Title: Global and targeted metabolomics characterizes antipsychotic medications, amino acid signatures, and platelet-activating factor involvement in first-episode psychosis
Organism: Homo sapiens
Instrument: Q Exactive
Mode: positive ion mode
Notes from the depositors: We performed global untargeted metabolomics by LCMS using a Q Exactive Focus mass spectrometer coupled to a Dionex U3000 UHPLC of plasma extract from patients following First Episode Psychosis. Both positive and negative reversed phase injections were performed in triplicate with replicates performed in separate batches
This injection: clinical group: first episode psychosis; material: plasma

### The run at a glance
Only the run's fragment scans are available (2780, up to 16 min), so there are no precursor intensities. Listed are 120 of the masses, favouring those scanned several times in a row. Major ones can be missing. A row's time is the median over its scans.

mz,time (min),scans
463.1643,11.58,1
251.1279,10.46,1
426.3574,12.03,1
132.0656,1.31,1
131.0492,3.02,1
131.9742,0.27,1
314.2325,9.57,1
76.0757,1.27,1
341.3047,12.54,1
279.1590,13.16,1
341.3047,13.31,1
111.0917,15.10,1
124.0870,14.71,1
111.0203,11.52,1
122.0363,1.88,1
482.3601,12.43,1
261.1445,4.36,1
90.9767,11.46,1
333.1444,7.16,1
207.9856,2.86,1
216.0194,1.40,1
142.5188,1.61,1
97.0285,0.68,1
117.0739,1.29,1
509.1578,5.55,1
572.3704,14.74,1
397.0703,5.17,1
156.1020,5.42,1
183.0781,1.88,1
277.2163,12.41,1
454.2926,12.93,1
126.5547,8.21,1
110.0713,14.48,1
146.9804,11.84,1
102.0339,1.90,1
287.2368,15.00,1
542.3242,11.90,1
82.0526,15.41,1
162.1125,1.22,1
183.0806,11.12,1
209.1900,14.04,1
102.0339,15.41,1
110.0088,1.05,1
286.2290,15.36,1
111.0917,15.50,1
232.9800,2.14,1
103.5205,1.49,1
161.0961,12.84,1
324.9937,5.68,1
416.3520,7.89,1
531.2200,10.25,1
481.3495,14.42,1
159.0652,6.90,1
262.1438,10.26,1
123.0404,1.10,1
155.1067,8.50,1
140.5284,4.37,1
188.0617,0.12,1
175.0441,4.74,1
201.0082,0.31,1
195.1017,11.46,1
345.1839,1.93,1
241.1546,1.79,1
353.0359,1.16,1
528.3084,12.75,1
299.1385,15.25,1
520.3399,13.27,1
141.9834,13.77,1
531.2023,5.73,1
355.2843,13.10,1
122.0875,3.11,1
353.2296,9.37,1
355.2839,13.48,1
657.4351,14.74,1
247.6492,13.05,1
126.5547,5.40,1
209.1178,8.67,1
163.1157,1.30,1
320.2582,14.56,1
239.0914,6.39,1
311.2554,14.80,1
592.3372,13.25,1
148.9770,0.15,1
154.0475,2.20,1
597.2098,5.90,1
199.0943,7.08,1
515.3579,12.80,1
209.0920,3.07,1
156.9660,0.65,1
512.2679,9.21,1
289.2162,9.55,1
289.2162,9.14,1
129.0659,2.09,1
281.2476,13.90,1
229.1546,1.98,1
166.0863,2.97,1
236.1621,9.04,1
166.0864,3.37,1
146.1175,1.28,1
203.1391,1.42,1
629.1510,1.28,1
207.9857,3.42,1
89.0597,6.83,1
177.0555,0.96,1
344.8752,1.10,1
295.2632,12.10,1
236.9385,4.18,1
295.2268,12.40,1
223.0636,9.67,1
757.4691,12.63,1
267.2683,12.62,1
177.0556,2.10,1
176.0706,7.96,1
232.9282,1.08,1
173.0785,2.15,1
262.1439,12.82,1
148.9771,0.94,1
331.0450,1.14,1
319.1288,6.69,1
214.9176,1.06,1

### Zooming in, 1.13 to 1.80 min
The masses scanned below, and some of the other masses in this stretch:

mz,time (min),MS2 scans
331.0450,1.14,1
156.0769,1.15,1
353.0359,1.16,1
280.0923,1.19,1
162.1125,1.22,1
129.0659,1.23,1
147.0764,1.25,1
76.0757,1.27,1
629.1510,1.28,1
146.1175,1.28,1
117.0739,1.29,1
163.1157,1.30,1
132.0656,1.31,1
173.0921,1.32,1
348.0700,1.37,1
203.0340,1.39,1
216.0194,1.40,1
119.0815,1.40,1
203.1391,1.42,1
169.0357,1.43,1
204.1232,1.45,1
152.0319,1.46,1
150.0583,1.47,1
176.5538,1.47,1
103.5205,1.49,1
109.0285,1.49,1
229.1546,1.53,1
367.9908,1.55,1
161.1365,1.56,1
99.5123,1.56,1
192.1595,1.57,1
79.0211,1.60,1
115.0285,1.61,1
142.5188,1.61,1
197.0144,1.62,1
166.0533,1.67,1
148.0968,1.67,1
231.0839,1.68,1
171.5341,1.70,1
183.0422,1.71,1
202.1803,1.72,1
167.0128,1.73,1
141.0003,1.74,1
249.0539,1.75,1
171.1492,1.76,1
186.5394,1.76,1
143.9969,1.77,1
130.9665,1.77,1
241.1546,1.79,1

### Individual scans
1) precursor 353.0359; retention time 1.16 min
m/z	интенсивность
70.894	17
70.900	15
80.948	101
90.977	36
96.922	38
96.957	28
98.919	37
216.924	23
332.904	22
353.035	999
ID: Reads as inorganic or metal-containing ion.

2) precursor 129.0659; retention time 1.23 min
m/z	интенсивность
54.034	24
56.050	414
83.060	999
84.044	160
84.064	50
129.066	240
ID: C5H9N2O2+; most likely C5H8N2O2 as [M+H]+. No structure assigned. Class: Carboxylic acids and derivatives.
Peak formulas, by exact mass: 56.050 C3H6N+ (C2H3NO2 lost); 83.060 C4H7N2+ (CH2O2 lost); 84.044 C4H6NO+ (CH3NO lost); 129.066 C5H9N2O2+ precursor
Structure candidates for C5H8N2O2 [M+H]+, most likely first: 2-Amino-4-cyanobutanoic acid, N#CCCC(N)C(=O)O: 0.48; 1,2,5,6-tetrahydropyrimidine-6-carboxylic acid, O=C(O)C1CC=NCN1: 0.04; not listed: 0.48

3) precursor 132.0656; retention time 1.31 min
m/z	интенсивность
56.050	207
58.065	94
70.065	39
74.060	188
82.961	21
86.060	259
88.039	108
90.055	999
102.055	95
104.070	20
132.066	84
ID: The ion is C5H10NO3+. Class: Carboxylic acids and derivatives. Possibly formed in the source.
Peak formulas, by exact mass: 56.050 C3H6N+ (C2H4O3 lost); 58.065 C3H8N+ (C2H2O3 lost); 74.060 C3H8NO+ (C2H2O2 lost); 86.060 C4H8NO+ (CH2O2 lost); 88.039 C3H6NO2+ (C2H4O lost); 90.055 C3H8NO2+ (C2H2O lost); 102.055 C4H8NO2+ (CH2O lost); 132.066 C5H10NO3+ precursor

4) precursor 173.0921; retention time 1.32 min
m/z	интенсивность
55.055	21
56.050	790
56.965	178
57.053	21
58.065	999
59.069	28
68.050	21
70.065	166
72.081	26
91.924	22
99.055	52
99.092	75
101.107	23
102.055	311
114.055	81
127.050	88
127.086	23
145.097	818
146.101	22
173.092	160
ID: The ion is C7H13N2O3+. Class: Carboxylic acids and derivatives.
Peak formulas, by exact mass: 56.050 C3H6N+; 58.065 C3H8N+; 70.065 C4H8N+; 99.055 C4H7N2O+ (C3H6O2 lost); 99.092 C5H11N2+ (C2H2O3 lost); 102.055 C4H8NO2+ (C3H5NO lost); 114.055 C5H8NO2+ (C2H5NO lost); 127.050 C5H7N2O2+ (C2H6O lost); 145.097 C6H13N2O2+ (CO lost); 173.092 C7H13N2O3+ precursor

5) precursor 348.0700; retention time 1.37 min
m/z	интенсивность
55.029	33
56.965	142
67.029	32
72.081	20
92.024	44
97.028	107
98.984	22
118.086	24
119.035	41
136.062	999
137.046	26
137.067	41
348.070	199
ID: [M+H]+ of C10H14N5O7P, probably adenosine 5'-monophosphate, Nc1ncnc2c1ncn2C1OC(COP(=O)(O)O)C(O)C1O. Class: Purine nucleotides.
Peak formulas, by exact mass: 92.024 C4H2N3+; 97.028 C5H5O2+; 119.035 C5H3N4+; 136.062 C5H6N5+ protonated adenine; 348.070 C10H15N5O7P+ precursor
Structure candidates for C10H14N5O7P [M+H]+, most likely first: adenosine 5'-monophosphate, Nc1ncnc2c1ncn2C1OC(COP(=O)(O)O)C(O)C1O: 0.76; 2'-Adenylic acid, Nc1ncnc2c1ncn2C1OC(CO)C(O)C1OP(=O)(O)O: 0.05; 3'-AMP, Nc1ncnc2c1ncn2C1OC(CO)C(OP(=O)(O)O)C1O: 0.04; 7-(5-O-phosphono-ribofuranosyl)-7H-purin-2-amine, N=c1nc2ncn(C3OC(COP(=O)(O)O)C(O)C3O)c2c[nH]1: 0.03; not listed: 0.12

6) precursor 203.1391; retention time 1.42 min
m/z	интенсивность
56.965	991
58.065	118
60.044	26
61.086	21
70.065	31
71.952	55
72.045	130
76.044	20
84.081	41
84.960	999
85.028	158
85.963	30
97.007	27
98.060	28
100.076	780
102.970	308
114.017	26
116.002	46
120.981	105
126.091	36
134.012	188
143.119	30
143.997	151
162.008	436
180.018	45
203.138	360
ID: The ion is C9H19N2O3+. A better scan would help confirm this. Much of the strong signal is not assigned to this ion.

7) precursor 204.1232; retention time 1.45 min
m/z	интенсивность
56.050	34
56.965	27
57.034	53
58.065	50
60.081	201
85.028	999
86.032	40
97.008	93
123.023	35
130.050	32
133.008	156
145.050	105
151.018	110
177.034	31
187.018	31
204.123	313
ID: The ion is C9H18NO4+.
Peak formulas, by exact mass: 57.034 C3H5O+; 58.065 C3H8N+; 60.081 C3H10N+; 85.028 C4H5O2+; 145.050 C6H9O4+ (C3H9N lost); 204.123 C9H18NO4+ precursor

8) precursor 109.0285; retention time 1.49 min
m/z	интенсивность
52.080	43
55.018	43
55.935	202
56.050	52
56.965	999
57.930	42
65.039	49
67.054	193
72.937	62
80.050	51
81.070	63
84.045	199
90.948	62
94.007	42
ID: Unknown.

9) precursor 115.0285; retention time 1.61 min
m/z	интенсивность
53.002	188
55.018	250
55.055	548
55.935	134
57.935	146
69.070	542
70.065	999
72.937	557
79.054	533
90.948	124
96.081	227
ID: By mass alone: 55.018 C3H3O+.

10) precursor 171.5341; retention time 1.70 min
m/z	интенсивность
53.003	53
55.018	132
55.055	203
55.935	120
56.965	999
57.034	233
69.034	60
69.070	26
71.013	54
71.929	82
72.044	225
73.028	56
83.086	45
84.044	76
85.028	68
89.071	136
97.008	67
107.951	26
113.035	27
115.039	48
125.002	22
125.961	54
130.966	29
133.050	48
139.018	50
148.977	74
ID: Unknown.

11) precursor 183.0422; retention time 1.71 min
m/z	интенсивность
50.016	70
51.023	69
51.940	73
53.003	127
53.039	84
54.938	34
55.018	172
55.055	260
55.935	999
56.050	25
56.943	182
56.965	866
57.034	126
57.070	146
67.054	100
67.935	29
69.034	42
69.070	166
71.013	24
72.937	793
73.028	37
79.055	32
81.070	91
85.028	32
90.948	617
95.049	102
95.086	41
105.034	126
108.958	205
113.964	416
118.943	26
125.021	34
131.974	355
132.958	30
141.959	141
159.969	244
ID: Reads as iron adduct ion (FeC3H15N2O3+).

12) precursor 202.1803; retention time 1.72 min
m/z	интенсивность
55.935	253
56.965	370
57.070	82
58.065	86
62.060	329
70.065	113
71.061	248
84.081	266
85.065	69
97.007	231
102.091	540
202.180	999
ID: C11H24NO2+; most likely C11H23NO2 as [M+H]+. No structure assigned.
Peak formulas, by exact mass: 57.070 C4H9+; 58.065 C3H8N+; 62.060 C2H8NO+; 70.065 C4H8N+; 84.081 C5H10N+; 85.065 C5H9O+; 102.091 C5H12NO+; 202.180 C11H24NO2+ precursor
Structure candidates for C11H23NO2 [M+H]+, most likely first: 4-Hydroxy-1-(2-hydroxyethyl)-2,2,6,6-tetramethylpiperidine, CC1(C)CC(O)CC(C)(C)N1CCO: 0.16; not listed: 0.84

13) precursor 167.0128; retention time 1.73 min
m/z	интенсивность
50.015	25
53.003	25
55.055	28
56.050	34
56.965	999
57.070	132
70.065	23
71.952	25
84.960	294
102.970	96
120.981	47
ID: Reads as inorganic or metal-containing ion.

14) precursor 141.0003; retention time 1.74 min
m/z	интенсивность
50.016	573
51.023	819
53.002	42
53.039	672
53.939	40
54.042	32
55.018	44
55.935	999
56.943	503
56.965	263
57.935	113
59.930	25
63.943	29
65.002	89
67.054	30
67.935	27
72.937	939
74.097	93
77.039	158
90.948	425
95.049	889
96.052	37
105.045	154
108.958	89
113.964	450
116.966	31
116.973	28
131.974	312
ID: The ion is C6H5O2S+. Much of the strong signal is not assigned to this ion.

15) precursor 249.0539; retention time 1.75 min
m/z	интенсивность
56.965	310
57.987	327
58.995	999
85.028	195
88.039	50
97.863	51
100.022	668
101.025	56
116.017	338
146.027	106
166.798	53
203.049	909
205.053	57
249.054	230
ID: C8H13N2O5S+; most likely C8H12N2O5S as [M+H]+. No structure assigned. Class: Carboxylic acids and derivatives.
Peak formulas, by exact mass: 58.995 C2H3S+; 85.028 C4H5O2+; 88.039 C3H6NO2+; 100.022 C4H6NS+; 116.017 C4H6NOS+; 146.027 C5H8NO2S+; 203.049 C7H11N2O3S+ (CH2O2 lost); 249.054 C8H13N2O5S+ precursor
Structure candidates for C8H12N2O5S [M+H]+, most likely first: O=C(O)CNC(=O)C1CSCC(C(=O)O)N1 (in silico): 0.09; CC1(C(=O)O)NC(C(=O)NCC(=O)O)CS1 (in silico): 0.08; not listed: 0.83

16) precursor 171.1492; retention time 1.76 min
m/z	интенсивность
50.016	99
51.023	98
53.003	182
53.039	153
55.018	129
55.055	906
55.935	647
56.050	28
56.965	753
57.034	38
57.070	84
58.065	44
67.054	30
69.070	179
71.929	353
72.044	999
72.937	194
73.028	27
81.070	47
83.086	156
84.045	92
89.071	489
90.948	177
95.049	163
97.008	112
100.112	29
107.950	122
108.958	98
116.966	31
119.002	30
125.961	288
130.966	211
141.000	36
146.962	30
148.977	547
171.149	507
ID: C9H19N2O+; most likely C9H18N2O as [M+H]+. No structure assigned.

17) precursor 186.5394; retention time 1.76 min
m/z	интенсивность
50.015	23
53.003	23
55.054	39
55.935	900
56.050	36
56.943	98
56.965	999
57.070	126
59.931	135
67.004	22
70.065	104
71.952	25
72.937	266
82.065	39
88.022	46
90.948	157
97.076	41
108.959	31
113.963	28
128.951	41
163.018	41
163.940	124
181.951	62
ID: Reads as inorganic or metal-containing ion.

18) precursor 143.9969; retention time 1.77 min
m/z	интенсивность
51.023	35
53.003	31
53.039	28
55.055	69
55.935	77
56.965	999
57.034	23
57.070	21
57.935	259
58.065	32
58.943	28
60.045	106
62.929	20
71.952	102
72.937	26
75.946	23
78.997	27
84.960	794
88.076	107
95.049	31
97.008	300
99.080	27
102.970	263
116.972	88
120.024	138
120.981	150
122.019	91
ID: Unassigned.

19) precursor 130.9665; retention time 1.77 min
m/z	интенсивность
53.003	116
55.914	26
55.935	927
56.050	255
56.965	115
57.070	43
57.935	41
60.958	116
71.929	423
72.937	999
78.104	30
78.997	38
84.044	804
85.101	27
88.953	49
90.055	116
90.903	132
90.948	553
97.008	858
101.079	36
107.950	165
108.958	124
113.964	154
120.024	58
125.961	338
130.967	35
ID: Reads as iron adduct ion (FeC2H5NO2+).

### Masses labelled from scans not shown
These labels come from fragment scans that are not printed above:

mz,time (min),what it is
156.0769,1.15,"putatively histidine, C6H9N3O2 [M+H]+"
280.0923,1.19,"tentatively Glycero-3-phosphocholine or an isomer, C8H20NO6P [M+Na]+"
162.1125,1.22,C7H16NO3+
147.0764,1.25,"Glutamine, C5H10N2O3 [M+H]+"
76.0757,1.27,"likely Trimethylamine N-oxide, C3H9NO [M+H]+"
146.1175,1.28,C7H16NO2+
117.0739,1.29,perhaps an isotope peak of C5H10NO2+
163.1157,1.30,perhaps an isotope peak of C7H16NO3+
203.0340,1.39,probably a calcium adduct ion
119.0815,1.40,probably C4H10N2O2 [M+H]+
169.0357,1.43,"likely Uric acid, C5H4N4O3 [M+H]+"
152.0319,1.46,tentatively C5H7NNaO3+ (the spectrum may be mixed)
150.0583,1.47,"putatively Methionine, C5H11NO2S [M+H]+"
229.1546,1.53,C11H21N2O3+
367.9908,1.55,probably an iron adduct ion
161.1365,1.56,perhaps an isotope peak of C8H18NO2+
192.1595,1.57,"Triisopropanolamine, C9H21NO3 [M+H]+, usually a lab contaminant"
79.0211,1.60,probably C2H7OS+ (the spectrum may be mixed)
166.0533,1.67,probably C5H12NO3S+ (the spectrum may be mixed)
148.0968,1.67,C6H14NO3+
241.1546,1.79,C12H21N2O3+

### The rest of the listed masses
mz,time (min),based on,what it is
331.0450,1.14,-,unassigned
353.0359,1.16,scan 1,probably an inorganic or metal-containing ion
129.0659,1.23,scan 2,probably C5H8N2O2 [M+H]+
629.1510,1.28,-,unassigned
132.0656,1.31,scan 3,C5H10NO3+
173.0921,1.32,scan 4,C7H13N2O3+
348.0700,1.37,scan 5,"likely adenosine 5'-monophosphate, C10H14N5O7P [M+H]+"
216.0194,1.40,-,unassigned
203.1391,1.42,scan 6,probably C9H19N2O3+ (the spectrum may be mixed)
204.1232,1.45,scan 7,C9H18NO4+
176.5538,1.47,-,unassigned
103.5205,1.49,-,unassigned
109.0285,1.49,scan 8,unassigned
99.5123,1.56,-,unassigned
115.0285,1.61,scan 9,unassigned
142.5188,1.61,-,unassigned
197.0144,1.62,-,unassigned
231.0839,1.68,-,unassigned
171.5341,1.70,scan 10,unassigned
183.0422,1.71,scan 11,probably an iron adduct ion
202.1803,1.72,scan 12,probably C11H23NO2 [M+H]+
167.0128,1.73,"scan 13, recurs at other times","probably an inorganic or metal-containing ion (perhaps background, or a peak's tail)"
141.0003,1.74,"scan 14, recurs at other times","probably C6H5O2S+ (the spectrum may be mixed) (perhaps background, or a peak's tail)"
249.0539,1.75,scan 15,probably C8H12N2O5S [M+H]+
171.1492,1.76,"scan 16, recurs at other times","probably C9H18N2O [M+H]+ (perhaps background, or a peak's tail)"
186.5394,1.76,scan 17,probably an inorganic or metal-containing ion
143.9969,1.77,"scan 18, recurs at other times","unassigned (perhaps background, or a peak's tail)"
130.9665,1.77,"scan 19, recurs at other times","probably an iron adduct ion (perhaps background, or a peak's tail)"